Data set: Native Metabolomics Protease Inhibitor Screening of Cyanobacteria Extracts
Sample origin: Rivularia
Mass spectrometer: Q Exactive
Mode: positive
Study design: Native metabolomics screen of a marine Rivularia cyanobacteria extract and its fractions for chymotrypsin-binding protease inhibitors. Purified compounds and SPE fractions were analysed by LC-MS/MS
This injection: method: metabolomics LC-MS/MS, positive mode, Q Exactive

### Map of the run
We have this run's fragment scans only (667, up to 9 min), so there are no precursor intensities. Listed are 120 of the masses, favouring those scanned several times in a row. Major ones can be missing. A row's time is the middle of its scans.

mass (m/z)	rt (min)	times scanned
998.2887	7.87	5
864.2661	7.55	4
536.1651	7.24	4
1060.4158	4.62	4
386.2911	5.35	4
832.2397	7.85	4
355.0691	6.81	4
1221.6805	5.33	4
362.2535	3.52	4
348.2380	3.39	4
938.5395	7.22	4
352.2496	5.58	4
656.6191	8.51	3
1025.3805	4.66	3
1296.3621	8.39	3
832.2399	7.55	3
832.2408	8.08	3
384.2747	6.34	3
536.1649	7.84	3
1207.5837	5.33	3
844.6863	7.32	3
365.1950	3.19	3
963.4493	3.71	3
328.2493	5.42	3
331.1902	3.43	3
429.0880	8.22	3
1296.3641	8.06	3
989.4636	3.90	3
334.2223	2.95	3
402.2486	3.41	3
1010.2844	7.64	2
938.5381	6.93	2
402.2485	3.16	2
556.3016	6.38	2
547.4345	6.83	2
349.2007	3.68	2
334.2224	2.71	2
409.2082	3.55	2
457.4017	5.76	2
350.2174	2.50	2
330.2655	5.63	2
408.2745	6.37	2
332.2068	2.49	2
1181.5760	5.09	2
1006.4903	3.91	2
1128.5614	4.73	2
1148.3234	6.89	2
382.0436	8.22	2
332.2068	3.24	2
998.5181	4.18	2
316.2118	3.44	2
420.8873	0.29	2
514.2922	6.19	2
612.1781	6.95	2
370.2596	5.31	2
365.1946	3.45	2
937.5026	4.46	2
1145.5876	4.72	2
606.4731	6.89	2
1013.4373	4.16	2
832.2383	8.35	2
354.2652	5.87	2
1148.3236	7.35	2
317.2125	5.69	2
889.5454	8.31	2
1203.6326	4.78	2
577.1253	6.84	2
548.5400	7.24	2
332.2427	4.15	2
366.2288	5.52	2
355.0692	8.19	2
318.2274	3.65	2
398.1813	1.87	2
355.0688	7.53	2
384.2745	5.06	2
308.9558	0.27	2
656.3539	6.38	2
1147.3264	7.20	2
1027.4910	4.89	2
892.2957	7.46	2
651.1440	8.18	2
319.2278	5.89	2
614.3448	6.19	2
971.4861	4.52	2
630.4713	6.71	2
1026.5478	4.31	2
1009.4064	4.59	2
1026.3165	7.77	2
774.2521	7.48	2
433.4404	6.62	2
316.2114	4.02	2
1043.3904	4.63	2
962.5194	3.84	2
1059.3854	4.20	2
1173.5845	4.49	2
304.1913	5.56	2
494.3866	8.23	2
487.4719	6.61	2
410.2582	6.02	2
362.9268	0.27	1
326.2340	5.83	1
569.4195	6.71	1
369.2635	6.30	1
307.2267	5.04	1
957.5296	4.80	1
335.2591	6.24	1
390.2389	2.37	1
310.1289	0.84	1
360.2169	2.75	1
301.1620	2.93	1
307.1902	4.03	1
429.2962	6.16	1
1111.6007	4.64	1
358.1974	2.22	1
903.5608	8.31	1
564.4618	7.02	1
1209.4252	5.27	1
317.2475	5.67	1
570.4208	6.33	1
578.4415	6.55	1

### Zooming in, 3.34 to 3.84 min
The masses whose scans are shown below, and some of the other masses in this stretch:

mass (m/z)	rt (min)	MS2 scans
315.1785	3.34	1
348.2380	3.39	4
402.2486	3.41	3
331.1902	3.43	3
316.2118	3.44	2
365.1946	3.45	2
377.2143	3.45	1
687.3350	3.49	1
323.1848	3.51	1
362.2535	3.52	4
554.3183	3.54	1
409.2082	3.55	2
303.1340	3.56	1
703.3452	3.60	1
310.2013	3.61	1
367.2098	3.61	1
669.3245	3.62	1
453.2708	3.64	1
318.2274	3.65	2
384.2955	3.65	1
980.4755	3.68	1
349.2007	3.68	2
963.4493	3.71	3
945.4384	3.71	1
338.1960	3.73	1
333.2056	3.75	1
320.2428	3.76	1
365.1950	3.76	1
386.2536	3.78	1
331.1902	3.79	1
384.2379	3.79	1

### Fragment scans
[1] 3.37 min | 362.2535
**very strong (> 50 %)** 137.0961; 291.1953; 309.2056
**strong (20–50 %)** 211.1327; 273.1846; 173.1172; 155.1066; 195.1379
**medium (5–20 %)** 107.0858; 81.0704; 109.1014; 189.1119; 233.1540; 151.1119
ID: Ion C18H36NO6+, likely [M+NH4]+ of C18H32O6; structure open.
Ranked candidates for C18H32O6 [M+NH4]+: delta14-10-PhytoF, CCC(O)C=CC1OC(C(O)CCCCCCCC(=O)O)CC1O (0.13) | delta14-9-PhytoF, CCC(O)C=CC(O)C1CC(O)C(CCCCCCCC(=O)O)O1 (0.09) | delta10-13-PhytoF, CCC1OC(C(O)C=CC(O)CCCCCCCC(=O)O)CC1O (0.04) | FA 18:2+4O, CCC(O)C1CC(O)C(C=CC(O)CCCCCCCC(=O)O)O1 (0.04) | none of these (0.70)
Peaks: 309.2056 C18H29O4+ | 291.1953 C18H27O3+ | 273.1846 C18H25O2+ | 233.1540 C15H21O2+ | 195.1379 C12H19O2+ | 189.1119 C9H17O4+ | 173.1172 C9H17O3+ | 155.1066 C9H15O2+ | 151.1119 C10H15O+ | 137.0961 C9H13O+ | 109.1014 C8H13+ | 107.0858 C8H11+ | 81.0704 C6H9+

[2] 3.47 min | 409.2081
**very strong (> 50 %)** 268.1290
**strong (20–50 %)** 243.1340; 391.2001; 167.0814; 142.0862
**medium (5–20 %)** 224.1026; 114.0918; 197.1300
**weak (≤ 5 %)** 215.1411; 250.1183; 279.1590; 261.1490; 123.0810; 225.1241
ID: Ion C19H29N4O6+, likely [M+H]+ of C19H28N4O6; structure open.
Peaks: 279.1590 C16H23O4+ | 268.1290 C12H18N3O4+ | 261.1490 C16H21O3+ | 250.1183 C12H16N3O3+ | 243.1340 C11H19N2O4+ | 225.1241 C11H17N2O3+ | 224.1026 C10H14N3O3+ | 167.0814 C8H11N2O2+ | 142.0862 C7H12NO2+ | 123.0810 C8H11O+ | 114.0918 C6H12NO+

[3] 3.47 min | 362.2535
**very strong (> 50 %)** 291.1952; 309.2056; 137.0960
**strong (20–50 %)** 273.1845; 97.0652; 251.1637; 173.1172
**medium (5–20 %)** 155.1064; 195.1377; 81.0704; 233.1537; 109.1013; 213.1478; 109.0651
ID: Ion C18H36NO6+, likely [M+NH4]+ of C18H32O6; structure open.
Ranked candidates for C18H32O6 [M+NH4]+: delta14-10-PhytoF, CCC(O)C=CC1OC(C(O)CCCCCCCC(=O)O)CC1O (0.13) | delta14-9-PhytoF, CCC(O)C=CC(O)C1CC(O)C(CCCCCCCC(=O)O)O1 (0.09) | delta10-13-PhytoF, CCC1OC(C(O)C=CC(O)CCCCCCCC(=O)O)CC1O (0.04) | FA 18:2+4O, CCC(O)C1CC(O)C(C=CC(O)CCCCCCCC(=O)O)O1 (0.04) | none of these (0.70)
Peaks: 309.2056 C18H29O4+ | 291.1952 C18H27O3+ | 273.1845 C18H25O2+ | 251.1637 C15H23O3+ | 233.1537 C15H21O2+ | 213.1478 C12H21O3+ | 195.1377 C12H19O2+ | 173.1172 C9H17O3+ | 155.1064 C9H15O2+ | 137.0960 C9H13O+ | 109.1013 C8H13+ | 109.0651 C7H9O+ | 97.0652 C6H9O+ | 81.0704 C6H9+

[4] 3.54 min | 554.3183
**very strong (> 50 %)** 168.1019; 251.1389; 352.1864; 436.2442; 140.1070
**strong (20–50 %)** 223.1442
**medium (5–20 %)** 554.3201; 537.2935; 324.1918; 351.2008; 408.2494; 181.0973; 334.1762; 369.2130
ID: Best ion formula, uncertain: C26H44N5O8+.
Peaks: 554.3201 precursor | 537.2935 C26H41N4O8+ | 436.2442 C22H34N3O6+ | 408.2494 C21H34N3O5+ | 369.2130 C17H29N4O5+ | 352.1864 C17H26N3O5+ | 351.2008 C16H31O8+ | 334.1762 C17H24N3O4+ | 324.1918 C16H26N3O4+ | 251.1389 C13H19N2O3+ | 223.1442 C12H19N2O2+ | 181.0973 C9H13N2O2+ | 168.1019 C9H14NO2+ | 140.1070 C8H14NO+

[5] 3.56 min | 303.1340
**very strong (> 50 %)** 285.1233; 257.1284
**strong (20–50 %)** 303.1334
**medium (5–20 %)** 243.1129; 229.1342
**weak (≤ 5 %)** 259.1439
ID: Ion C16H19N2O4+, likely [M+H]+ of C16H18N2O4; structure open.
Ranked candidates for C16H18N2O4 [M+H]+: C=CC1=C(C)C(=CC2=C(C)C(CCC(=O)O)C(=O)N2)NC1=O (0.38) | C=CC1=C(C)C(=O)NC1=CC1=C(C)C(CCC(=O)O)C(=O)N1 (0.35) | none of these (0.27)
Peaks: 303.1334 precursor | 285.1233 C16H17N2O3+ | 259.1439 C15H19N2O2+ | 257.1284 C15H17N2O2+ | 243.1129 C14H15N2O2+ | 229.1342 C14H17N2O+

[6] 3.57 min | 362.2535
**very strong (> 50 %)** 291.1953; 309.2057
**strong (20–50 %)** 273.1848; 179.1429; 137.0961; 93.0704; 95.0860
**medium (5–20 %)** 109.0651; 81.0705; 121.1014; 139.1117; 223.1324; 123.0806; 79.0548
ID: Ion C18H36NO6+, likely [M+NH4]+ of C18H32O6; structure open.
Ranked candidates for C18H32O6 [M+NH4]+: delta14-10-PhytoF, CCC(O)C=CC1OC(C(O)CCCCCCCC(=O)O)CC1O (0.13) | delta14-9-PhytoF, CCC(O)C=CC(O)C1CC(O)C(CCCCCCCC(=O)O)O1 (0.09) | delta10-13-PhytoF, CCC1OC(C(O)C=CC(O)CCCCCCCC(=O)O)CC1O (0.04) | FA 18:2+4O, CCC(O)C1CC(O)C(C=CC(O)CCCCCCCC(=O)O)O1 (0.04) | none of these (0.70)
Peaks: 309.2057 C18H29O4+ | 291.1953 C18H27O3+ | 273.1848 C18H25O2+ | 179.1429 C12H19O+ | 139.1117 C9H15O+ | 137.0961 C9H13O+ | 123.0806 C8H11O+ | 121.1014 C9H13+ | 109.0651 C7H9O+ | 95.0860 C7H11+ | 93.0704 C7H9+ | 81.0705 C6H9+ | 79.0548 C6H7+

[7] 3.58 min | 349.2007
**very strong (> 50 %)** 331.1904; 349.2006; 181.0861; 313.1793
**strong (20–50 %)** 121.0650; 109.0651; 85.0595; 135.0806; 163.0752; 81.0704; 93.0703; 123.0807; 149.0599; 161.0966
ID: Ion formula C20H29O5+; adduct and structure open.
Peaks: 349.2006 precursor | 331.1904 C20H27O4+ | 313.1793 C20H25O3+ | 181.0861 C10H13O3+ | 163.0752 C10H11O2+ | 161.0966 C11H13O+ | 149.0599 C9H9O2+ | 135.0806 C9H11O+ | 123.0807 C8H11O+ | 121.0650 C8H9O+ | 109.0651 C7H9O+ | 93.0703 C7H9+ | 81.0704 C6H9+

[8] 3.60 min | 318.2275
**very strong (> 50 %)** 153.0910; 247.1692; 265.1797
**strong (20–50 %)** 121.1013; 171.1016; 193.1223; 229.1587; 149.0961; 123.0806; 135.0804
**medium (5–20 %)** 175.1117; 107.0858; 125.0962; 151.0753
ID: Ion C16H32NO5+, likely [M+NH4]+ of C16H28O5; structure open.
Peaks: 265.1797 C16H25O3+ | 247.1692 C16H23O2+ | 229.1587 C16H21O+ | 171.1016 C9H15O3+ | 153.0910 C9H13O2+ | 151.0753 C9H11O2+ | 149.0961 C10H13O+ | 135.0804 C9H11O+ | 125.0962 C8H13O+ | 123.0806 C8H11O+ | 121.1013 C9H13+ | 107.0858 C8H11+

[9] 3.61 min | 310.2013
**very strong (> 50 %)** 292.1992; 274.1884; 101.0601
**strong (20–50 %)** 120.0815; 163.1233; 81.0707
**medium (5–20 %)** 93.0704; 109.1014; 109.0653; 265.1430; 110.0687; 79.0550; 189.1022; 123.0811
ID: Ion C17H28NO4+, likely [M+H]+ of C17H27NO4; structure open.

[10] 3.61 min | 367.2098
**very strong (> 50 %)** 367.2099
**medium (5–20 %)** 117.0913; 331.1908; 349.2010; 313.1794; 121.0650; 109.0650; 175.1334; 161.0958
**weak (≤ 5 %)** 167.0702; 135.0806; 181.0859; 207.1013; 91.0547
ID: Best ion formula, uncertain: C20H31O6+. This spectrum alone may not be enough to confirm it.
Peaks: 367.2099 precursor | 349.2010 C20H29O5+ | 331.1908 C20H27O4+ | 313.1794 C20H25O3+ | 207.1013 C12H15O3+ | 181.0859 C10H13O3+ | 175.1334 C9H19O3+ | 167.0702 C9H11O3+ | 161.0958 C11H13O+ | 135.0806 C9H11O+ | 121.0650 C8H9O+ | 117.0913 C6H13O2+ | 109.0650 C7H9O+ | 91.0547 C7H7+

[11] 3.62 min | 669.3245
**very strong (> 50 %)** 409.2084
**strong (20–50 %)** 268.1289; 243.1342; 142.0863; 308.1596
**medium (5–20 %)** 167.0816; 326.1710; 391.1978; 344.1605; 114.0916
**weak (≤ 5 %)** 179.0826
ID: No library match. Formula: undetermined. Fragments with one fitting formula: 167.0816 C8H11N2O2+, 142.0863 C7H12NO2+, 114.0916 C6H12NO+.

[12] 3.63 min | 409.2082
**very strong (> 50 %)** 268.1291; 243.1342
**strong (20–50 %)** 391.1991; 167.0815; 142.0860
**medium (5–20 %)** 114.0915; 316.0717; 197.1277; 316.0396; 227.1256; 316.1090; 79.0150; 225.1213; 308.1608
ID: Ion C19H29N4O6+, likely [M+H]+ of C19H28N4O6; structure open.
Peaks: 391.1991 C19H27N4O5+ | 308.1608 C15H22N3O4+ | 268.1291 C12H18N3O4+ | 243.1342 C11H19N2O4+ | 197.1277 C10H17N2O2+ | 167.0815 C8H11N2O2+ | 142.0860 C7H12NO2+ | 114.0915 C6H12NO+

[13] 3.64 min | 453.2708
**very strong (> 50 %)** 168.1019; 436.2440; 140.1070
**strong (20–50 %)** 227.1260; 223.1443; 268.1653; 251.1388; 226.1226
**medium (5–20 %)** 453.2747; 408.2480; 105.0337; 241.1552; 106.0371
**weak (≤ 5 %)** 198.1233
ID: Best ion formula, uncertain: C22H37N4O6+.
Ranked candidates: COCC(=O)Nc1ccc2c(c1)OCC(C)N(C(C)=O)CC(C)C(OC)CN(C)C2=O as [M+NH4]+ (0.04) | CC(C)CC(NC(=O)CNC(=O)C1CCCN1C(=O)C1CCCN1C(=O)C(C)C)C(=O)O as [M+H]+ (in silico) (0.04) | COCC(=O)Nc1ccc2c(c1)C(=O)N(C)CC(OC)C(C)CN(C(C)=O)C(C)CO2 as [M+NH4]+ (0.03) | none of these (0.89)
Peaks: 453.2747 precursor | 436.2440 C22H34N3O6+ | 408.2480 C21H34N3O5+ | 268.1653 C13H22N3O3+ | 251.1388 C13H19N2O3+ | 241.1552 C12H21N2O3+ | 227.1260 C10H17N3O3+• | 226.1226 C15H16NO+ | 223.1443 C12H19N2O2+ | 198.1233 C9H16N3O2+ | 168.1019 C9H14NO2+ | 140.1070 C8H14NO+ | 105.0337 C7H5O+

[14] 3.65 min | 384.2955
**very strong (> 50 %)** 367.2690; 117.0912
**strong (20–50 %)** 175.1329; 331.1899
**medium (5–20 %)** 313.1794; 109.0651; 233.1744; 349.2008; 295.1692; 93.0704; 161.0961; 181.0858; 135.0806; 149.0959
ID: Best ion formula, uncertain: C18H42NO7+.
Peaks: 367.2690 C18H39O7+ | 181.0858 C10H13O3+ | 175.1329 C9H19O3+ | 161.0961 C11H13O+ | 149.0959 C10H13O+ | 135.0806 C9H11O+ | 117.0912 C6H13O2+ | 109.0651 C7H9O+ | 93.0704 C7H9+

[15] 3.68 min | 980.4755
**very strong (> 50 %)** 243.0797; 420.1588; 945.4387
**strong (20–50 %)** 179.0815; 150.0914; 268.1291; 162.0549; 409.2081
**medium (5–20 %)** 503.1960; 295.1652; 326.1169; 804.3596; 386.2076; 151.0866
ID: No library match. Formula: undetermined. Losses from the precursor: H2O + NH3 to 945.4387. Fragments with one fitting formula: 151.0866 C8H11N2O+, 150.0914 C9H12NO+.

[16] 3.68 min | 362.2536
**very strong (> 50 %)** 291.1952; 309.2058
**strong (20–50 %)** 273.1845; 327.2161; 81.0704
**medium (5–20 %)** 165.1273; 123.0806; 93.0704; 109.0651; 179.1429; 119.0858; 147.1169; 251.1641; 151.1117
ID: Ion C18H36NO6+, likely [M+NH4]+ of C18H32O6; structure open.
Ranked candidates for C18H32O6 [M+NH4]+: delta14-10-PhytoF, CCC(O)C=CC1OC(C(O)CCCCCCCC(=O)O)CC1O (0.13) | delta14-9-PhytoF, CCC(O)C=CC(O)C1CC(O)C(CCCCCCCC(=O)O)O1 (0.09) | delta10-13-PhytoF, CCC1OC(C(O)C=CC(O)CCCCCCCC(=O)O)CC1O (0.04) | FA 18:2+4O, CCC(O)C1CC(O)C(C=CC(O)CCCCCCCC(=O)O)O1 (0.04) | none of these (0.70)
Peaks: 327.2161 C18H31O5+ | 309.2058 C18H29O4+ | 291.1952 C18H27O3+ | 273.1845 C18H25O2+ | 251.1641 C15H23O3+ | 179.1429 C12H19O+ | 165.1273 C11H17O+ | 151.1117 C10H15O+ | 147.1169 C11H15+ | 123.0806 C8H11O+ | 119.0858 C9H11+ | 109.0651 C7H9O+ | 93.0704 C7H9+ | 81.0704 C6H9+

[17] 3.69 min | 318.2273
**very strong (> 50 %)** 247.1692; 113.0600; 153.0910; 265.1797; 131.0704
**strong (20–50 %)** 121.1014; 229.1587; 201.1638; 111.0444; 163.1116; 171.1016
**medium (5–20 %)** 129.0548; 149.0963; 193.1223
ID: Ion C16H32NO5+, likely [M+NH4]+ of C16H28O5; structure open.
Peaks: 265.1797 C16H25O3+ | 247.1692 C16H23O2+ | 229.1587 C16H21O+ | 201.1638 C15H21+ | 171.1016 C9H15O3+ | 163.1116 C11H15O+ | 153.0910 C9H13O2+ | 149.0963 C10H13O+ | 131.0704 C6H11O3+ | 129.0548 C6H9O3+ | 121.1014 C9H13+ | 113.0600 C6H9O2+ | 111.0444 C6H7O2+

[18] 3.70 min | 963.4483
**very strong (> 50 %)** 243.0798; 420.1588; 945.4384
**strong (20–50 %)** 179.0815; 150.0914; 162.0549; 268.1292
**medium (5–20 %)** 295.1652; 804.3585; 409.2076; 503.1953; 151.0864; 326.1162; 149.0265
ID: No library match. Formula: undetermined. Losses from the precursor: H2O to 945.4384. Fragments with one fitting formula: 150.0914 C9H12NO+.

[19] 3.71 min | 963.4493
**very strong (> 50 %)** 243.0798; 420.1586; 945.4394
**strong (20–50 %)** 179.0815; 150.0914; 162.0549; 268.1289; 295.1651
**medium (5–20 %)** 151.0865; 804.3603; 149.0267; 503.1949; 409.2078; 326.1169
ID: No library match. Formula: undetermined. Losses from the precursor: H2O to 945.4394. Fragments with one fitting formula: 151.0865 C8H11N2O+, 150.0914 C9H12NO+.

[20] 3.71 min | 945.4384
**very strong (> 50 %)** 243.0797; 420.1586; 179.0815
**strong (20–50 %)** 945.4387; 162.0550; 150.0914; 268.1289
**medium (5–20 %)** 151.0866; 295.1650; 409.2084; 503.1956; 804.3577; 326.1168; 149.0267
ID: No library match. Formula: undetermined. Fragments with one fitting formula: 151.0866 C8H11N2O+, 150.0914 C9H12NO+.

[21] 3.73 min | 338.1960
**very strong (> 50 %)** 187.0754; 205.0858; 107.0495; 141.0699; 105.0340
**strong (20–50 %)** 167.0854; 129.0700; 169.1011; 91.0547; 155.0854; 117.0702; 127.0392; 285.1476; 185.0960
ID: Ion C18H28NO5+, likely [M+NH4]+ of C18H24O5; structure open.
Peaks: 285.1476 C18H21O3+ | 205.0858 C12H13O3+ | 185.0960 C13H13O+ | 169.1011 C13H13+ | 167.0854 C13H11+ | 155.0854 C12H11+ | 141.0699 C11H9+ | 129.0700 C10H9+ | 127.0392 C6H7O3+ | 117.0702 C9H9+ | 107.0495 C7H7O+ | 105.0340 C7H5O+ | 91.0547 C7H7+

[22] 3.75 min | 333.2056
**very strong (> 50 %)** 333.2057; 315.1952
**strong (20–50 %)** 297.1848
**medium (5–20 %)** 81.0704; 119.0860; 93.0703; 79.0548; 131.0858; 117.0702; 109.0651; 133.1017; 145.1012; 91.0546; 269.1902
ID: Ion formula C20H29O4+; adduct and structure open.
Peaks: 333.2057 precursor | 315.1952 C20H27O3+ | 297.1848 C20H25O2+ | 269.1902 C19H25O+ | 145.1012 C11H13+ | 133.1017 C10H13+ | 131.0858 C10H11+ | 119.0860 C9H11+ | 117.0702 C9H9+ | 109.0651 C7H9O+ | 93.0703 C7H9+ | 91.0546 C7H7+ | 81.0704 C6H9+ | 79.0548 C6H7+

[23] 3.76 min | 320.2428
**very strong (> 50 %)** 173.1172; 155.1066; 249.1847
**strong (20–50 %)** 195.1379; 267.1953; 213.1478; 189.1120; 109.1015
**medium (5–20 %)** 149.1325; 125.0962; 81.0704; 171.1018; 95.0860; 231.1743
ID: A weak lead: FA 16:1;O3, C16H30O5, [M+NH4]+.
Peaks: 267.1953 C16H27O3+ | 249.1847 C16H25O2+ | 231.1743 C16H23O+ | 189.1120 C9H17O4+ | 173.1172 C9H17O3+ | 171.1018 C9H15O3+ | 155.1066 C9H15O2+ | 149.1325 C11H17+ | 125.0962 C8H13O+ | 109.1015 C8H13+ | 95.0860 C7H11+ | 81.0704 C6H9+

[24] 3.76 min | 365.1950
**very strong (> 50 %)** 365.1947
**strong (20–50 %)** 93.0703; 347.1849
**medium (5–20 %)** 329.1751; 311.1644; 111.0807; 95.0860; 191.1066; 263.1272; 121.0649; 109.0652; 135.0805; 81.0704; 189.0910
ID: Ion C20H29O6+, likely [M+H]+ of C20H28O6; structure open.
Peaks: 365.1947 precursor | 347.1849 C20H27O5+ | 329.1751 C20H25O4+ | 311.1644 C20H23O3+ | 263.1272 C15H19O4+ | 191.1066 C12H15O2+ | 189.0910 C12H13O2+ | 135.0805 C9H11O+ | 121.0649 C8H9O+ | 111.0807 C7H11O+ | 109.0652 C7H9O+ | 95.0860 C7H11+ | 93.0703 C7H9+ | 81.0704 C6H9+

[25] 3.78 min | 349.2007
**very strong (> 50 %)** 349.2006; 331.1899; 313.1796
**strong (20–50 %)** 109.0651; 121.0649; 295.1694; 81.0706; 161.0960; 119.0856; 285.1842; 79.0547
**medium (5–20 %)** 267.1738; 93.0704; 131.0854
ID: Ion formula C20H29O5+; adduct and structure open.
Peaks: 349.2006 precursor | 331.1899 C20H27O4+ | 313.1796 C20H25O3+ | 295.1694 C20H23O2+ | 285.1842 C19H25O2+ | 267.1738 C19H23O+ | 161.0960 C11H13O+ | 131.0854 C10H11+ | 121.0649 C8H9O+ | 119.0856 C9H11+ | 109.0651 C7H9O+ | 93.0704 C7H9+ | 81.0706 C6H9+ | 79.0547 C6H7+

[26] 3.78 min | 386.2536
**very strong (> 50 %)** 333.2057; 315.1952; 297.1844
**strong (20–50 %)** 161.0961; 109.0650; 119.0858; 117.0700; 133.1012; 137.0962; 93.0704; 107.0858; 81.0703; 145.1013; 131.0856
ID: Best ion formula, uncertain: C20H36NO6+.
Peaks: 333.2057 C20H29O4+ | 315.1952 C20H27O3+ | 297.1844 C20H25O2+ | 161.0961 C11H13O+ | 145.1013 C11H13+ | 137.0962 C9H13O+ | 133.1012 C10H13+ | 131.0856 C10H11+ | 119.0858 C9H11+ | 117.0700 C9H9+ | 109.0650 C7H9O+ | 107.0858 C8H11+ | 93.0704 C7H9+ | 81.0703 C6H9+

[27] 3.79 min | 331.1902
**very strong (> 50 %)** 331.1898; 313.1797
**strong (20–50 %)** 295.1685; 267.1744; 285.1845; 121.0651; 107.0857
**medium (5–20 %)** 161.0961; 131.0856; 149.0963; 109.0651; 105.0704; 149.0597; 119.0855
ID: Ion formula C20H27O4+; adduct and structure open.
Peaks: 331.1898 precursor | 313.1797 C20H25O3+ | 295.1685 C20H23O2+ | 285.1845 C19H25O2+ | 267.1744 C19H23O+ | 161.0961 C11H13O+ | 149.0963 C10H13O+ | 149.0597 C9H9O2+ | 131.0856 C10H11+ | 121.0651 C8H9O+ | 119.0855 C9H11+ | 109.0651 C7H9O+ | 107.0857 C8H11+ | 105.0704 C8H9+

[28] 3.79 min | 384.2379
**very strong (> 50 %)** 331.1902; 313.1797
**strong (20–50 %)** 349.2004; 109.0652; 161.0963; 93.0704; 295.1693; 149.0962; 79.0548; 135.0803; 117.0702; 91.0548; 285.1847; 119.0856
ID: Ion C20H34NO6+, likely [M+NH4]+ of C20H30O6; structure open.
Ranked candidates for C20H30O6 [M+NH4]+: CC1CCC2(C)C(CC(O)C(O)C23CO3)C1(C)CCC1=CC(O)OC1=O (0.06) | none of these (0.94)
Peaks: 349.2004 C20H29O5+ | 331.1902 C20H27O4+ | 313.1797 C20H25O3+ | 295.1693 C20H23O2+ | 285.1847 C19H25O2+ | 161.0963 C11H13O+ | 149.0962 C10H13O+ | 135.0803 C9H11O+ | 119.0856 C9H11+ | 117.0702 C9H9+ | 109.0652 C7H9O+ | 93.0704 C7H9+ | 91.0548 C7H7+ | 79.0548 C6H7+

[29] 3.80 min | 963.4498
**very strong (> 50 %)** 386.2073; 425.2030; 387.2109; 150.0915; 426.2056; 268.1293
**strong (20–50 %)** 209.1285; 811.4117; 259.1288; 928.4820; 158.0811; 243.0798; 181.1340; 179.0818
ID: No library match. Formula: undetermined. Fragments with one fitting formula: 158.0811 C7H12NO3+, 150.0915 C9H12NO+.

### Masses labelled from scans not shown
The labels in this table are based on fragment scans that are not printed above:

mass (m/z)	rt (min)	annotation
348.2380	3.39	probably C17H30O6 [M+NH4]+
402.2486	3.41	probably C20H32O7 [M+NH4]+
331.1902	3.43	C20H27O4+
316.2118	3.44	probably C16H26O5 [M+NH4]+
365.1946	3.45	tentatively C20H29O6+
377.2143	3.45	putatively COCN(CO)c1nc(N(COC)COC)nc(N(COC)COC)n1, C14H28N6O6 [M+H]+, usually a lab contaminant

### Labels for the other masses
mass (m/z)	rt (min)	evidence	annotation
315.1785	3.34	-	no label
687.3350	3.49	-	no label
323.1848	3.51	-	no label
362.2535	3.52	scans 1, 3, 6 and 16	probably C18H32O6 [M+NH4]+
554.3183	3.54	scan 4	tentatively C26H44N5O8+
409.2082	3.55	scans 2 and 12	probably C19H28N4O6 [M+H]+
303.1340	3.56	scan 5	probably C16H18N2O4 [M+H]+
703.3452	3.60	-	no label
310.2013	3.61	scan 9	probably C17H27NO4 [M+H]+
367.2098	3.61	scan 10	tentatively C20H31O6+
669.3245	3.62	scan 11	no label
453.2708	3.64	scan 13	tentatively C22H37N4O6+
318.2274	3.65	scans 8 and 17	probably C16H28O5 [M+NH4]+
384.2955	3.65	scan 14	tentatively C18H42NO7+
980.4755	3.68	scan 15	no label
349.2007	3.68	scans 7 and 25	C20H29O5+
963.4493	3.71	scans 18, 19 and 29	no label
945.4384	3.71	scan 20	no label
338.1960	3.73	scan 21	probably C18H24O5 [M+NH4]+
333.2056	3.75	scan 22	C20H29O4+
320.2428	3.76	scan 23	tentatively FA 16:1;O3, C16H30O5 [M+NH4]+
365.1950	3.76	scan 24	probably C20H28O6 [M+H]+
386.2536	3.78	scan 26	tentatively C20H36NO6+
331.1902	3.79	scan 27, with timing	probably [M+H-2H2O]+ of the molecule that gives 384.2379 (C20H30O6)
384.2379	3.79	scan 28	probably C20H30O6 [M+NH4]+

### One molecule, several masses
- At 3.79 min, 2 masses probably come from one molecule, C20H30O6: 384.2379 [M+NH4]+ and 331.1902 [M+H-2H2O]+.